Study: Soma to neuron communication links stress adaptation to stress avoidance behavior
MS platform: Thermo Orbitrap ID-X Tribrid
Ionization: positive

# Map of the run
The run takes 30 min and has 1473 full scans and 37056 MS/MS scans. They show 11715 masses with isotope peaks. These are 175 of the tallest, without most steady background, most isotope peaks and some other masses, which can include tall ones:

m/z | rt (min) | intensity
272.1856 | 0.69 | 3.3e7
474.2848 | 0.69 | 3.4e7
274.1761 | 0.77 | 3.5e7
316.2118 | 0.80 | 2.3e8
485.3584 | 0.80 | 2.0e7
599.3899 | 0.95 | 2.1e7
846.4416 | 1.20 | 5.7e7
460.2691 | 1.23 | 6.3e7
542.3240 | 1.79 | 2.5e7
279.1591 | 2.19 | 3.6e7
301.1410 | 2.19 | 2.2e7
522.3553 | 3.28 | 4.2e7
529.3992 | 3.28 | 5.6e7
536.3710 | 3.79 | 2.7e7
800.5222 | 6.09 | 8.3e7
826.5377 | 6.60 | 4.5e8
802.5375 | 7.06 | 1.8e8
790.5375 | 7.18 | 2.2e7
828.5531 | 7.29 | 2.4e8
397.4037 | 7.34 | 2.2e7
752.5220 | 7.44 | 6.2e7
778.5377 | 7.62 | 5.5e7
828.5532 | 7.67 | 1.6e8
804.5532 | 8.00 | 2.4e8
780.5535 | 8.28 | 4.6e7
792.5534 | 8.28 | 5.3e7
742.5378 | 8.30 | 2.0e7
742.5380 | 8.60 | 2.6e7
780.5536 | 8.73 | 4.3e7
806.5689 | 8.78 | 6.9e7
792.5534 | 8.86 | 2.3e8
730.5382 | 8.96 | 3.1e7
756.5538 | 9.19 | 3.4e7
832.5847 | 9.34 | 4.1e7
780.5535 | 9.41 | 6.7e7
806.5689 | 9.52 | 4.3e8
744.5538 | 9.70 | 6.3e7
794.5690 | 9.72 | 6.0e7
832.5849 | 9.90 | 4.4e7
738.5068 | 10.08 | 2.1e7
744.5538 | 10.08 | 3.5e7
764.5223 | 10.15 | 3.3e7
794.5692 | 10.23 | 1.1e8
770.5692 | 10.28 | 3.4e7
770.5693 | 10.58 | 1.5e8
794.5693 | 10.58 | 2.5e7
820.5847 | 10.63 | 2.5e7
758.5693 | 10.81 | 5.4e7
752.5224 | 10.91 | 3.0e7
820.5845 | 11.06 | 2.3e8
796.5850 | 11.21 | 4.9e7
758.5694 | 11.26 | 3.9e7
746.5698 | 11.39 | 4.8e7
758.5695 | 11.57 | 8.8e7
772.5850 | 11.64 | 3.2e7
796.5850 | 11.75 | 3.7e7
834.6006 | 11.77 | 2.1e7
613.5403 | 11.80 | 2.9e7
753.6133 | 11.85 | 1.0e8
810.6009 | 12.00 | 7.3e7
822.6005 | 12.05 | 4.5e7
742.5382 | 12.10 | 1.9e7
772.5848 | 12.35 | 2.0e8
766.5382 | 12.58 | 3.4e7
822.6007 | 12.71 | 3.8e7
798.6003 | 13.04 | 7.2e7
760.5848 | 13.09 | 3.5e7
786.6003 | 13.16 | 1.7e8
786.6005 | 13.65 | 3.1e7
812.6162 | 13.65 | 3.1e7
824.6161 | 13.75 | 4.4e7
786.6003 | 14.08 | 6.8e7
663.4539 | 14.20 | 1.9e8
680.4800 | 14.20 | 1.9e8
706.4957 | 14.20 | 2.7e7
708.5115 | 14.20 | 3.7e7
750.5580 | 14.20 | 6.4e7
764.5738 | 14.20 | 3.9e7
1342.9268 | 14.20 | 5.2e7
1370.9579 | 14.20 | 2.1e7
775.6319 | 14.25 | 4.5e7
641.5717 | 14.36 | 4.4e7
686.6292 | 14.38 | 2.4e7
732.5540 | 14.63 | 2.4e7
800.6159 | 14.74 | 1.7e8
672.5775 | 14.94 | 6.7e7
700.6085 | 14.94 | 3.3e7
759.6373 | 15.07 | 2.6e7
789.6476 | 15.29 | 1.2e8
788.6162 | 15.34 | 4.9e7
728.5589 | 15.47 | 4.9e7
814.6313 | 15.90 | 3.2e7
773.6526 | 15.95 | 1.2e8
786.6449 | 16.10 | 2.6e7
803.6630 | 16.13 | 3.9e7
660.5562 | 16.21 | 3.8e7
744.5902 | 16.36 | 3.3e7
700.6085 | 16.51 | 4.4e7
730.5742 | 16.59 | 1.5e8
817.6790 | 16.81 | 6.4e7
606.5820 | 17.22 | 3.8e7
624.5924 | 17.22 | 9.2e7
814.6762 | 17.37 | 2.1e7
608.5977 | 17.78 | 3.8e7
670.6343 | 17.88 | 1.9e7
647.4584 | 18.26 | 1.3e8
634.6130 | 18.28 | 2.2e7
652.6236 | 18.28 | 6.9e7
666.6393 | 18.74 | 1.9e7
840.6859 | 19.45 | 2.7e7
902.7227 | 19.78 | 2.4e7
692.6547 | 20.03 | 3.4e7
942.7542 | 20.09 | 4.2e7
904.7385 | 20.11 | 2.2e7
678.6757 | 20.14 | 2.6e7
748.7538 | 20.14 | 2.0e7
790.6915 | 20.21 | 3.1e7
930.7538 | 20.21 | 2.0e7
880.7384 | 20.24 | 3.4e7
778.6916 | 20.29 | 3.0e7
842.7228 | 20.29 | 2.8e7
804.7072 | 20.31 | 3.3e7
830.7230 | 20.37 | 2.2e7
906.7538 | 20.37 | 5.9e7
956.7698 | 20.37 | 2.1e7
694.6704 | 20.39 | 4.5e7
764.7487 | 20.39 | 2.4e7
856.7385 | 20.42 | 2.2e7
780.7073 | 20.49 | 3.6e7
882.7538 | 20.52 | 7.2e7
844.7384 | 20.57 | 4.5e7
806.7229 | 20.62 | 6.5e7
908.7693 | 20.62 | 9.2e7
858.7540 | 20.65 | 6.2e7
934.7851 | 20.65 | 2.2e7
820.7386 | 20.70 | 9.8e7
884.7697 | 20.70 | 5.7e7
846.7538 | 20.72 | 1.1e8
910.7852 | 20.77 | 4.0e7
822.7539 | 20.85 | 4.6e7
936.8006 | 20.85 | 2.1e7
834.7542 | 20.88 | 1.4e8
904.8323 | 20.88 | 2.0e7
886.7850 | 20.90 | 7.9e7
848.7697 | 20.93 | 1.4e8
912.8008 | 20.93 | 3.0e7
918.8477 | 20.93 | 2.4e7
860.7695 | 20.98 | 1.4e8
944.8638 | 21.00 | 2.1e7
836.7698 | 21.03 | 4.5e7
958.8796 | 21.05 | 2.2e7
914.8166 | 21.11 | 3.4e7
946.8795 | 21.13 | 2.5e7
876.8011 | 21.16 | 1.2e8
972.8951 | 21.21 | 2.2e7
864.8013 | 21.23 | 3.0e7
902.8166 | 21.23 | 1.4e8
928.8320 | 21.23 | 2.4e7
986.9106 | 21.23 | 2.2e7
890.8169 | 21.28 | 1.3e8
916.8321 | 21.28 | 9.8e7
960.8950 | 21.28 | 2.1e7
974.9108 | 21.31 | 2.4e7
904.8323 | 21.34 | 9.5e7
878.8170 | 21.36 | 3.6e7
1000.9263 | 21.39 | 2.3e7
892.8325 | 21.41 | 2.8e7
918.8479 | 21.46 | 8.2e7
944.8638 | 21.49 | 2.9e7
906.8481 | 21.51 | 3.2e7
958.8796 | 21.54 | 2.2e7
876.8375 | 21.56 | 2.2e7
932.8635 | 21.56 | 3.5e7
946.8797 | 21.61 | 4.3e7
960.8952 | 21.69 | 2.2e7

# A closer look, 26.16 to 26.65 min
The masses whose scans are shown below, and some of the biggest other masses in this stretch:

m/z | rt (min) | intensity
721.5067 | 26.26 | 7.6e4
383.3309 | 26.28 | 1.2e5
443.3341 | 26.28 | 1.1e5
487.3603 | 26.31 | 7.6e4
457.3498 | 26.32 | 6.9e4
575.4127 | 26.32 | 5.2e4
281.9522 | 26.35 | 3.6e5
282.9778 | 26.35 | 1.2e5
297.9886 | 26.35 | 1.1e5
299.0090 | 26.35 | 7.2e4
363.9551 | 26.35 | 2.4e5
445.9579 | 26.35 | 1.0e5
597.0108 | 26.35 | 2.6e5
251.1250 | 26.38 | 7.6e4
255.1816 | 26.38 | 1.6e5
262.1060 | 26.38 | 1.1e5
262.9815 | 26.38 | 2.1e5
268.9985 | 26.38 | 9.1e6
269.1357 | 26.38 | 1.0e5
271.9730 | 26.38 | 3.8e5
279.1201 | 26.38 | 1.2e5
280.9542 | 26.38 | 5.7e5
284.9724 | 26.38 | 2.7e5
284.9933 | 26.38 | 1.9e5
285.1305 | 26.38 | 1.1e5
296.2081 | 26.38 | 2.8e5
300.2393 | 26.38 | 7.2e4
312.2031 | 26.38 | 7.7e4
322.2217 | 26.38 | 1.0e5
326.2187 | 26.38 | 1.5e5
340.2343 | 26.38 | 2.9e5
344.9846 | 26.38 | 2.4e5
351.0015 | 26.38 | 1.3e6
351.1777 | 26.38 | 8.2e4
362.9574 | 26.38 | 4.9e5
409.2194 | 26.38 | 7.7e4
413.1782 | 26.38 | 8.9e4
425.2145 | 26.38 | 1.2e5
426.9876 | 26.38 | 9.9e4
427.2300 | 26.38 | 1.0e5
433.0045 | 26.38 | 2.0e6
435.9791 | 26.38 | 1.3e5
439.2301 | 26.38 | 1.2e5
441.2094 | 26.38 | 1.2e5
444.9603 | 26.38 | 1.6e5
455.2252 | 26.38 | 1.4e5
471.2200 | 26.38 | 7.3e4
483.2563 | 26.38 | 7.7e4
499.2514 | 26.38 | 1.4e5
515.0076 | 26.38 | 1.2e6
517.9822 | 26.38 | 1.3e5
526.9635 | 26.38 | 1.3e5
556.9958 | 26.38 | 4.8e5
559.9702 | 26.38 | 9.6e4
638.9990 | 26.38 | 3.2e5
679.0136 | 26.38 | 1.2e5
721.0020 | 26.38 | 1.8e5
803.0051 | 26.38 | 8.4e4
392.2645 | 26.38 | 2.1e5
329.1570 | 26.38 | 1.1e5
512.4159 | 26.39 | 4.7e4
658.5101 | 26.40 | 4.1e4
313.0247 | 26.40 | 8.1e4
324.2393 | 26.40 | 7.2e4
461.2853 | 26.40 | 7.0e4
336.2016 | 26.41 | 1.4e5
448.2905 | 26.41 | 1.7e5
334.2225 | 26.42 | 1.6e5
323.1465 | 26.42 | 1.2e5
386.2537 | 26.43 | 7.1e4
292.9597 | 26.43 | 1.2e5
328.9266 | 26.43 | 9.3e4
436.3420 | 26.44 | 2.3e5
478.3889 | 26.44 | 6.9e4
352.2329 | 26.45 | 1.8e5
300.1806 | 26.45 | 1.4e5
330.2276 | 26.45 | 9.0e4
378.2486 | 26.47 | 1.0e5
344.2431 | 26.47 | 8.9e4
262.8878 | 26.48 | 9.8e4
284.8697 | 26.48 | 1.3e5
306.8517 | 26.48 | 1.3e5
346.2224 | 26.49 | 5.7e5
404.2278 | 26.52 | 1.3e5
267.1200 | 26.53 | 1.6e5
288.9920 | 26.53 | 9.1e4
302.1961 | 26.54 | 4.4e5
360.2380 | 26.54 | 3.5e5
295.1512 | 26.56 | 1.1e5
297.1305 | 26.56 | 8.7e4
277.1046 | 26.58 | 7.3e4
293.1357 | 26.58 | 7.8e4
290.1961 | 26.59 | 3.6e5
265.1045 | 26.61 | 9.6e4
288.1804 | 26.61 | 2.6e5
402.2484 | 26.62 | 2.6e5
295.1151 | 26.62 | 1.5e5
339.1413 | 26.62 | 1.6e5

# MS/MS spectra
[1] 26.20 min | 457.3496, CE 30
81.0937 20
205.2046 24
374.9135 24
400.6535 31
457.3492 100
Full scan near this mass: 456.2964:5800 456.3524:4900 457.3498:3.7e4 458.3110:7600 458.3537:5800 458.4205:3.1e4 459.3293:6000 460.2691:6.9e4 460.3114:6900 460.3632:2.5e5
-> The ion is C24H50NaO6+. This ion alone may not settle the call.

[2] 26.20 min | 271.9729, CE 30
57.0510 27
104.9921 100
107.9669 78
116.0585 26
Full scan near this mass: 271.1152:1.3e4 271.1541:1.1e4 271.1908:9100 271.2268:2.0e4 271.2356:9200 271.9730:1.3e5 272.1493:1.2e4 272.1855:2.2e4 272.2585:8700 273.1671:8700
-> Likely salt cluster ion: C4H6NO7Na4+. A better scan would help confirm this.

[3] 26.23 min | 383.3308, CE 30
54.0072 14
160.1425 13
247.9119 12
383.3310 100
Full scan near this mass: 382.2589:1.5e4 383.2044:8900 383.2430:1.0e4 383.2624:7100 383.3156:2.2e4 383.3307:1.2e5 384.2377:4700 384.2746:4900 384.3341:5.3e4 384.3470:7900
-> Tentative composition C27H43O+. A better scan would help confirm this.

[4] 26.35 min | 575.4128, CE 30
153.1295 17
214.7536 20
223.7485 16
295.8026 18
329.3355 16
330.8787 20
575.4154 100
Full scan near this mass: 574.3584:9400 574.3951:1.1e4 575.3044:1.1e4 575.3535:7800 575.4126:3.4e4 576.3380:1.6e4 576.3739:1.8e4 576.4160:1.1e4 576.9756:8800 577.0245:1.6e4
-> The ion is C29H60NaO9+. This ion alone may not settle the call. Much of the strong signal is not assigned to this ion.

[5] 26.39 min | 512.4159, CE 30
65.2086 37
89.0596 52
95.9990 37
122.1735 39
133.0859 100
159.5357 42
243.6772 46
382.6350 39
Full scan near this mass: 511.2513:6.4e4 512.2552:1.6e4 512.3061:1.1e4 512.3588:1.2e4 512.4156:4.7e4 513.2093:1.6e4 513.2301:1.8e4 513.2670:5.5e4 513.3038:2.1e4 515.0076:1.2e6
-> C26H58NO8+; most likely C26H54O8 as [M+NH4]+. No structure assigned. Much of the strong signal is not assigned to this ion. The spectrum may be mixed.

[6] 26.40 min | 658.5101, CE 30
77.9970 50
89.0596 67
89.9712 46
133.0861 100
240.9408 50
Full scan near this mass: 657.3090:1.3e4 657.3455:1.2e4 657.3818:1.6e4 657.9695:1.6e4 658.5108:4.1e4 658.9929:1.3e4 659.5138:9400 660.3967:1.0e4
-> Tentative composition C33H72NO11+.
Annotated peaks:
  133.0861 C6H13O3+
  89.0596 C4H9O2+

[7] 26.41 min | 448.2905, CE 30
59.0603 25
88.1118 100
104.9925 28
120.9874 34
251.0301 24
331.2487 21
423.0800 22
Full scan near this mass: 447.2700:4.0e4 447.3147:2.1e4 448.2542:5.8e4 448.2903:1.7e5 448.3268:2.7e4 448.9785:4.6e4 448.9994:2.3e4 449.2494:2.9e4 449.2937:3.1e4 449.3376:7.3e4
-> The ion is C22H42NO8+. A better scan would help confirm this. Much of the strong signal is not assigned to this ion.

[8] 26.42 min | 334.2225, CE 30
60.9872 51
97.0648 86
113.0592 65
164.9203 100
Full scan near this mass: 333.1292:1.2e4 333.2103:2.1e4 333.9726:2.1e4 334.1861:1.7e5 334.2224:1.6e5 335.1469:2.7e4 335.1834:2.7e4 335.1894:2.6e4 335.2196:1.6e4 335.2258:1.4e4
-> The ion is C16H32NO6+. A better scan would help confirm this. The spectrum may be mixed.
Annotated peaks:
  113.0592 C6H9O2+
  97.0648 C6H9O+
Candidates for C16H28O6 [M+NH4]+, with the chance of each:
  0.21 CCCCOC1C(C2COC(C)(C)O2)OC2OC(C)(C)OC21
  0.79 not listed

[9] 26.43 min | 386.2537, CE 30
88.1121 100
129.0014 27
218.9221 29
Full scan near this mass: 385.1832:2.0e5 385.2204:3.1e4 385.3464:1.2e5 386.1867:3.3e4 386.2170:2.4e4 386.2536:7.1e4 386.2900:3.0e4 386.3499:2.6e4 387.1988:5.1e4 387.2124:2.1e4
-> Tentative composition C20H36NO6+. A better scan would help confirm this. The spectrum may be mixed.
Annotated peaks:
  88.1121 C5H14N+

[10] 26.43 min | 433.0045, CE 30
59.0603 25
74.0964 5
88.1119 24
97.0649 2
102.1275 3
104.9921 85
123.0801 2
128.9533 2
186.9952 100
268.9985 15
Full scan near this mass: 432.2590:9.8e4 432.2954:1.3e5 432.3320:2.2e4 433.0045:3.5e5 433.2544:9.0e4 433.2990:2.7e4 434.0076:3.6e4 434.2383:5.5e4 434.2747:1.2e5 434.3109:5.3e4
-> Likely salt cluster ion: C10H15O10Na6+. The spectrum may be mixed.

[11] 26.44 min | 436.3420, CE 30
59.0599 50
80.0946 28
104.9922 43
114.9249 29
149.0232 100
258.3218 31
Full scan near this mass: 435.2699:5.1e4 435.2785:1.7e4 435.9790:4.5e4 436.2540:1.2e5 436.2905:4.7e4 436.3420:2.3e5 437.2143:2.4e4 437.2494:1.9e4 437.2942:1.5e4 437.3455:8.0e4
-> The ion is C26H46NO4+. A better scan would help confirm this. Much of the strong signal is not assigned to this ion.

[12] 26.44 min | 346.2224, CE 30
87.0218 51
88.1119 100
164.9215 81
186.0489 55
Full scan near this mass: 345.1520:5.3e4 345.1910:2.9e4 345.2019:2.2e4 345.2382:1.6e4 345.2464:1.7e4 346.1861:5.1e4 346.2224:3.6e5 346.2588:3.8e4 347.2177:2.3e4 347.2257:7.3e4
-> Tentative composition C17H32NO6+. This ion alone may not settle the call.
Annotated peaks:
  88.1119 C5H14N+

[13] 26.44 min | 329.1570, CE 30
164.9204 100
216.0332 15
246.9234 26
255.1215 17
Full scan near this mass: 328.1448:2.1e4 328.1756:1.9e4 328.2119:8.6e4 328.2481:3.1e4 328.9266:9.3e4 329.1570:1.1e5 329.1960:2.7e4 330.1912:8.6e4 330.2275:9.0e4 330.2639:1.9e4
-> Tentative composition C14H26NaO7+. This ion alone may not settle the call. Much of the strong signal is not assigned to this ion. The spectrum may be mixed.

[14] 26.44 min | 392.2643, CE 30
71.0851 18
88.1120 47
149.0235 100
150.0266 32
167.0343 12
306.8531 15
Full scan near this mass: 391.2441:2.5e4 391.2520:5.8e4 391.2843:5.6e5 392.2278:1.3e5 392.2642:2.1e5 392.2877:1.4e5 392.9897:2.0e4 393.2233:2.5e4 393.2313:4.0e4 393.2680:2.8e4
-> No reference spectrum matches. Formula: undetermined. Low-mass fragments fit 88.1120 C5H14N+, 71.0851 C5H11+. The spectrum may be mixed.

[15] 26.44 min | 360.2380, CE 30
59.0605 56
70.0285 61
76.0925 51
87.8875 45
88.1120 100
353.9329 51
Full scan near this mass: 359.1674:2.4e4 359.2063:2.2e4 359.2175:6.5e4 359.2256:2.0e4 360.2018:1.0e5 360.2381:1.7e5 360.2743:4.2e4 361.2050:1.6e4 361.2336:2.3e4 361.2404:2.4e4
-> Tentative composition C18H34NO6+. A better scan would help confirm this. Much of the strong signal is not assigned to this ion. The spectrum may be mixed.

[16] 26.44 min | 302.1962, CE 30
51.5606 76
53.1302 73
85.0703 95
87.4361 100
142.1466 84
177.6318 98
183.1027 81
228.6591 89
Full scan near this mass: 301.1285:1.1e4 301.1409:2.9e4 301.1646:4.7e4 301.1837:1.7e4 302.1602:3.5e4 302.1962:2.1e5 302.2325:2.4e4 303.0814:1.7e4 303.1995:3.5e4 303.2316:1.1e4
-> The ion is C15H28NO5+. A better scan would help confirm this. Much of the strong signal is not assigned to this ion.

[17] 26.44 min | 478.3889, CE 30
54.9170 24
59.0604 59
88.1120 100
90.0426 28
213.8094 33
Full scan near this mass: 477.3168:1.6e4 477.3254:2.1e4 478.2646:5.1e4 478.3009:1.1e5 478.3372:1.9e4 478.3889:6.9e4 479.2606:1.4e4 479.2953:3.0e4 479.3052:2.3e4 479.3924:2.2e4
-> Tentative composition C29H52NO4+. Much of the strong signal is not assigned to this ion. The spectrum may be mixed.

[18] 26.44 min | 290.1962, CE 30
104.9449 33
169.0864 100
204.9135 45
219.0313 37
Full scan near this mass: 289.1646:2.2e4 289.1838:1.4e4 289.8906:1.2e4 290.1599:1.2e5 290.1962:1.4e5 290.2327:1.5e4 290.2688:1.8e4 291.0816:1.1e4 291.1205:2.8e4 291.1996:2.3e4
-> Tentative composition C14H28NO5+. This ion alone may not settle the call. Much of the strong signal is not assigned to this ion. The spectrum may be mixed.

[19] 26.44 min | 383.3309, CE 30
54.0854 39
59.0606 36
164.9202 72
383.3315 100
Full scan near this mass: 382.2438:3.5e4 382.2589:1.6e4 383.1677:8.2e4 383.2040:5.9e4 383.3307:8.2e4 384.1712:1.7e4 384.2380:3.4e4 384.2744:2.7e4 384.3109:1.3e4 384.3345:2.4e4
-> Tentative composition C27H43O+. A better scan would help confirm this. Much of the strong signal is not assigned to this ion. The spectrum may be mixed.

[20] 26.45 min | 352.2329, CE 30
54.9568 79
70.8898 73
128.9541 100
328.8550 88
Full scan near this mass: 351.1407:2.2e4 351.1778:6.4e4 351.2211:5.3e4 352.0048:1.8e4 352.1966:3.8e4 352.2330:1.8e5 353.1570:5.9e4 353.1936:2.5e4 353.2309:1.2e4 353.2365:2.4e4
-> Tentative composition C16H34NO7+. This ion alone may not settle the call. Much of the strong signal is not assigned to this ion.

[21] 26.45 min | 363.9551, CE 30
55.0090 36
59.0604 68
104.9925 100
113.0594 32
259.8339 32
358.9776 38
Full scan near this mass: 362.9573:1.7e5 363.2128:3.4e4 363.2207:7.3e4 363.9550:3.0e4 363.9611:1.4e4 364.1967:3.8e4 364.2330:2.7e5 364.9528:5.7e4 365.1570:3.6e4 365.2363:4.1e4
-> Likely salt cluster ion: C6H11NO8PNa3K+. A better scan would help confirm this. The spectrum may be mixed.

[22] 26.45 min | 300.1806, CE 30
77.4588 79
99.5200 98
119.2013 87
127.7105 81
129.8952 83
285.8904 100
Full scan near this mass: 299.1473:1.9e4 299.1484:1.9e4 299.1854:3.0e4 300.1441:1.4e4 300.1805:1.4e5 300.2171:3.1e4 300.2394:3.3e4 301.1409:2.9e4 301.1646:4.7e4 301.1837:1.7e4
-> Tentative composition C15H26NO5+. This ion alone may not settle the call. Much of the strong signal is not assigned to this ion.

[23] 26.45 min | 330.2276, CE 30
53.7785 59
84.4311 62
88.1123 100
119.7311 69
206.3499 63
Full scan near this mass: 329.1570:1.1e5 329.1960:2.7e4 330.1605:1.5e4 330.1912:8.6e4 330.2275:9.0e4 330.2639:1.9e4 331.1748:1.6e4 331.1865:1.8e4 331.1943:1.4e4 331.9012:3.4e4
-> The ion is C17H32NO5+. A better scan would help confirm this. Much of the strong signal is not assigned to this ion. The spectrum may be mixed.

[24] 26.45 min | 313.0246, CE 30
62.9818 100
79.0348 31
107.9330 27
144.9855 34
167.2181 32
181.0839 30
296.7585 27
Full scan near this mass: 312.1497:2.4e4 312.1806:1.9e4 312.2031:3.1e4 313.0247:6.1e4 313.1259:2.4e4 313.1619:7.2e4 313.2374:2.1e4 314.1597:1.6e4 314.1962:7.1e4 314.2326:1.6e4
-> Reads as inorganic or metal-containing ion. The spectrum may be mixed.

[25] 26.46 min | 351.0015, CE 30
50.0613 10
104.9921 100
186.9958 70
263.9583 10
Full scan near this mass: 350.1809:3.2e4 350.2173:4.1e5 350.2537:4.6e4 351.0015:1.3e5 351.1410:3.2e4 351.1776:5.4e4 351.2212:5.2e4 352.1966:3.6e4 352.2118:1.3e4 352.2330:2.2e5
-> Likely salt cluster ion: C8H12O8Na5+. A better scan would help confirm this. The spectrum may be mixed.

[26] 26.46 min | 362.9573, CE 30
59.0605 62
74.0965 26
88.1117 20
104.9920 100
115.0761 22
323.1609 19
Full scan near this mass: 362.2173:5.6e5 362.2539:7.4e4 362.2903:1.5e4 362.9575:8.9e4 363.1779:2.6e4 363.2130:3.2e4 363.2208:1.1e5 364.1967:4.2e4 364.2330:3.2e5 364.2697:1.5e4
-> Likely salt cluster ion: C2H11O9Na8+. A better scan would help confirm this. The spectrum may be mixed.

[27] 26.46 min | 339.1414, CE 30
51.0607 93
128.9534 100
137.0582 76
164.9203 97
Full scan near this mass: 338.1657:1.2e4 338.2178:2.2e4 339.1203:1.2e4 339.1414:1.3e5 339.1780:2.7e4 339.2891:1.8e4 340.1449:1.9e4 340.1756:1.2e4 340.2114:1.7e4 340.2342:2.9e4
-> The ion is C15H24NaO7+. This ion alone may not settle the call. Much of the strong signal is not assigned to this ion.

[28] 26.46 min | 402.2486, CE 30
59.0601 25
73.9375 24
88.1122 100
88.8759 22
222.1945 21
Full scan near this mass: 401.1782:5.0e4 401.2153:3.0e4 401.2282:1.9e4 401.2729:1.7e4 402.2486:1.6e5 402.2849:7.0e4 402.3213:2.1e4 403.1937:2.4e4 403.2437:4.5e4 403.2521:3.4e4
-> Tentative composition C20H36NO7+. This ion alone may not settle the call.
Annotated peaks:
  88.1122 C5H14N+

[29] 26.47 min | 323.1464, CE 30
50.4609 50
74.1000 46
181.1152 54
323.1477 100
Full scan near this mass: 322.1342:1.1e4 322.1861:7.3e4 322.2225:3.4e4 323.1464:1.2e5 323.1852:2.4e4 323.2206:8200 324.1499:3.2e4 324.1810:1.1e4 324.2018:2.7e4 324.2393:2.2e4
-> The ion is C15H24NaO6+. This ion alone may not settle the call. Much of the strong signal is not assigned to this ion.

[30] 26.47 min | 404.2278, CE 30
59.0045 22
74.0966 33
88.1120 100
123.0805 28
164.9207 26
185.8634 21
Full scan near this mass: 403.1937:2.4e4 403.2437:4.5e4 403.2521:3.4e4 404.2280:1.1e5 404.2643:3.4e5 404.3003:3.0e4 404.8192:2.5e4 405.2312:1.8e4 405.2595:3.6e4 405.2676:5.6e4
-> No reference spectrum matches. Formula: undetermined. Low-mass fragments fit 123.0805 C8H11O+, 88.1120 C5H14N+, 74.0966 C4H12N+. The spectrum may be mixed.

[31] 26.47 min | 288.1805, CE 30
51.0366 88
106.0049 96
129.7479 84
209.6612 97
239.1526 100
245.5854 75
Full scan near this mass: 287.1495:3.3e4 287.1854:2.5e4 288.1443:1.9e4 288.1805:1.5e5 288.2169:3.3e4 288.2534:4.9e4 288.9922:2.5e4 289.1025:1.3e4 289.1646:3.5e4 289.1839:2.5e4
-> Tentative composition C14H26NO5+. A better scan would help confirm this. Much of the strong signal is not assigned to this ion.

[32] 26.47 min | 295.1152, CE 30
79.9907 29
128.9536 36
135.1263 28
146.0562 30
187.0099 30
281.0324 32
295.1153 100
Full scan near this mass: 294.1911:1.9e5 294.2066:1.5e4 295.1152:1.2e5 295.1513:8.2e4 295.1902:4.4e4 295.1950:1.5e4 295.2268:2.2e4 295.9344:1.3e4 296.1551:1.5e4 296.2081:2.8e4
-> Tentative composition C13H20NaO6+. This ion alone may not settle the call. The spectrum may be mixed.

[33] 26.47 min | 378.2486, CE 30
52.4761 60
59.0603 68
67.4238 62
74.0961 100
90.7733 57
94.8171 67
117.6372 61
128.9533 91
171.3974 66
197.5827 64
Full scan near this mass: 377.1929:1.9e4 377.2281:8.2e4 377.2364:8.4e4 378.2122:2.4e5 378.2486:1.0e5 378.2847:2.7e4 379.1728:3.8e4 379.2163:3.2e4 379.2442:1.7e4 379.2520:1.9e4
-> Tentative composition C18H36NO7+. This ion alone may not settle the call. Much of the strong signal is not assigned to this ion. The spectrum may be mixed.

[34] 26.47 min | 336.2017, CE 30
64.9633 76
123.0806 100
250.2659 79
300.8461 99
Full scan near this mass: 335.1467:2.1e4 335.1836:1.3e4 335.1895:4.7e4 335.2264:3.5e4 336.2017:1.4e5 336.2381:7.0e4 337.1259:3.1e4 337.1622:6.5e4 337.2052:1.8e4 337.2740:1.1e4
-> Tentative composition C15H30NO7+. This ion alone may not settle the call. Much of the strong signal is not assigned to this ion.

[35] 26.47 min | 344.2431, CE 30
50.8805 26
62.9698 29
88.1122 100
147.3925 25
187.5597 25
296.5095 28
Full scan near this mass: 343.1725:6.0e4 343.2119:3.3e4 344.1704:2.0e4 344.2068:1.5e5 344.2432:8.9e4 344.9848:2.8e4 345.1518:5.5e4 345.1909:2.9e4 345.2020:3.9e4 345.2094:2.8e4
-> The ion is C18H34NO5+. A better scan would help confirm this. Much of the strong signal is not assigned to this ion. The spectrum may be mixed.

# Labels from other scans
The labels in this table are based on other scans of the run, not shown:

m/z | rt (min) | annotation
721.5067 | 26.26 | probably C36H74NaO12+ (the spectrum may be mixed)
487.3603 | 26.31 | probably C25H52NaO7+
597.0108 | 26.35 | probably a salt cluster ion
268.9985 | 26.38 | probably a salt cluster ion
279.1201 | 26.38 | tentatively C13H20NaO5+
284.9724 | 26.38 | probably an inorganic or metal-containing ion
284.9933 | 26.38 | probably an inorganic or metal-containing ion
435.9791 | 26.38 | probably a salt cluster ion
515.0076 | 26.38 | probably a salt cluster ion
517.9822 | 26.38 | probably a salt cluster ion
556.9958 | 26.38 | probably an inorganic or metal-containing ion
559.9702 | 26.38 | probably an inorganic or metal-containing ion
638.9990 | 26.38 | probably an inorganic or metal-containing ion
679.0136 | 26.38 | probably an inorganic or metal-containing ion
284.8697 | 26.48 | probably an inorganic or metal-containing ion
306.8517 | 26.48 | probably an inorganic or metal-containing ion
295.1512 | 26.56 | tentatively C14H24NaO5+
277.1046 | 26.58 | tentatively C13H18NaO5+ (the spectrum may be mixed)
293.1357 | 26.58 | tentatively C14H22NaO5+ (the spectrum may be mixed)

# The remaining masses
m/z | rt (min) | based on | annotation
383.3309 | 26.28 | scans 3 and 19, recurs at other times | tentatively C27H43O+ (perhaps background, or a peak's tail)
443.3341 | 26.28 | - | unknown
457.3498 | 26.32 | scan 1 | probably C24H50NaO6+
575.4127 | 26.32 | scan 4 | probably C29H60NaO9+ (the spectrum may be mixed)
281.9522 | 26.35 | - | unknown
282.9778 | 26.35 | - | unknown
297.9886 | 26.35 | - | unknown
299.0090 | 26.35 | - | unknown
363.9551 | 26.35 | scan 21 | probably a salt cluster ion
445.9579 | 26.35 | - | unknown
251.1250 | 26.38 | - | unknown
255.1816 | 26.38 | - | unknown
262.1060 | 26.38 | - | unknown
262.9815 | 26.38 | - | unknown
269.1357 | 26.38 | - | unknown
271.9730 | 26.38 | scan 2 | probably a salt cluster ion
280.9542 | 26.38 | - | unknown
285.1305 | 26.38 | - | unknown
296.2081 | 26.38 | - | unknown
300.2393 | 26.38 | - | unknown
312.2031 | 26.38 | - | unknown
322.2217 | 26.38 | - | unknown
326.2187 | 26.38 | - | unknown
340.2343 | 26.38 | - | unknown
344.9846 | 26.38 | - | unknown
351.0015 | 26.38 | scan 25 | probably a salt cluster ion
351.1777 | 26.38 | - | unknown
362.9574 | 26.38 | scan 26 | probably a salt cluster ion
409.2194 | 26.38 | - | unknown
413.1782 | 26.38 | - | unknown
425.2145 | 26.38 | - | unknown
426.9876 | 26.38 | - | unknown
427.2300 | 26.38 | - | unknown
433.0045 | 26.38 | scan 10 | probably a salt cluster ion
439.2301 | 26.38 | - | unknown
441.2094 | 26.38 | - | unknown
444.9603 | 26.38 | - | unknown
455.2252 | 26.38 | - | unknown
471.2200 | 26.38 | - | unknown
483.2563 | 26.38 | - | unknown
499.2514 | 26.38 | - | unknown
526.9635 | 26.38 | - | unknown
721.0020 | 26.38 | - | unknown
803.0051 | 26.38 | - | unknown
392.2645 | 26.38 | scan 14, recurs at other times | unknown (perhaps background, or a peak's tail)
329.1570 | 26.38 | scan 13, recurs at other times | tentatively C14H26NaO7+ (the spectrum may be mixed) (perhaps background, or a peak's tail)
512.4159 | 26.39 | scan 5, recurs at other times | probably C26H54O8 [M+NH4]+ (the spectrum may be mixed) (perhaps background, or a peak's tail)
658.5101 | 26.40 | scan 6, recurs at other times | tentatively C33H72NO11+ (perhaps background, or a peak's tail)
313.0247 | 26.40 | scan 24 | probably an inorganic or metal-containing ion
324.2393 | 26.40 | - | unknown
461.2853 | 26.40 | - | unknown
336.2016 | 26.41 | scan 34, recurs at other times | tentatively C15H30NO7+ (the spectrum may be mixed) (perhaps background, or a peak's tail)
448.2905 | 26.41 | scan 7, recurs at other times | probably C22H42NO8+ (the spectrum may be mixed) (perhaps background, or a peak's tail)
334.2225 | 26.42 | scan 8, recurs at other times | probably C16H32NO6+ (the spectrum may be mixed) (perhaps background, or a peak's tail)
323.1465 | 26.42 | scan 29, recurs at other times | probably C15H24NaO6+ (the spectrum may be mixed) (perhaps background, or a peak's tail)
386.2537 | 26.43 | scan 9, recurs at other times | tentatively C20H36NO6+ (the spectrum may be mixed) (perhaps background, or a peak's tail)
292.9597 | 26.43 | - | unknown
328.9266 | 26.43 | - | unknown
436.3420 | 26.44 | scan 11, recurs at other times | probably C26H46NO4+ (the spectrum may be mixed) (perhaps background, or a peak's tail)
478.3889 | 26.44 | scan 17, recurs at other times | tentatively C29H52NO4+ (the spectrum may be mixed) (perhaps background, or a peak's tail)
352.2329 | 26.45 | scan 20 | tentatively C16H34NO7+ (the spectrum may be mixed)
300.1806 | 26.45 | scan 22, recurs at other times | tentatively C15H26NO5+ (the spectrum may be mixed) (perhaps background, or a peak's tail)
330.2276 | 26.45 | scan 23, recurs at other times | probably C17H32NO5+ (the spectrum may be mixed) (perhaps background, or a peak's tail)
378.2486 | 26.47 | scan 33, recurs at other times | tentatively C18H36NO7+ (the spectrum may be mixed) (perhaps background, or a peak's tail)
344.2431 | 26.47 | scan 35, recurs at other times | probably C18H34NO5+ (the spectrum may be mixed) (perhaps background, or a peak's tail)
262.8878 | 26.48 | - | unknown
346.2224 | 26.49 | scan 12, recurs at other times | tentatively C17H32NO6+ (perhaps background, or a peak's tail)
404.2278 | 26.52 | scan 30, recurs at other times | unknown (perhaps background, or a peak's tail)
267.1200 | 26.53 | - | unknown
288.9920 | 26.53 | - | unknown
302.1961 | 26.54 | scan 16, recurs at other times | probably C15H28NO5+ (the spectrum may be mixed) (perhaps background, or a peak's tail)
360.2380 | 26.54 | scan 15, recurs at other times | tentatively C18H34NO6+ (the spectrum may be mixed) (perhaps background, or a peak's tail)
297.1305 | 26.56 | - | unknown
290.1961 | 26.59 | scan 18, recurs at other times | tentatively C14H28NO5+ (the spectrum may be mixed) (perhaps background, or a peak's tail)
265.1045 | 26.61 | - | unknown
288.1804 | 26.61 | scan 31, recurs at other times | tentatively C14H26NO5+ (the spectrum may be mixed) (perhaps background, or a peak's tail)
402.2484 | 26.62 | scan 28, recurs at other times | tentatively C20H36NO7+ (perhaps background, or a peak's tail)
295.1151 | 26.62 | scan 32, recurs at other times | tentatively C13H20NaO6+ (the spectrum may be mixed) (perhaps background, or a peak's tail)
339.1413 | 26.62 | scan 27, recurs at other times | probably C15H24NaO7+ (the spectrum may be mixed) (perhaps background, or a peak's tail)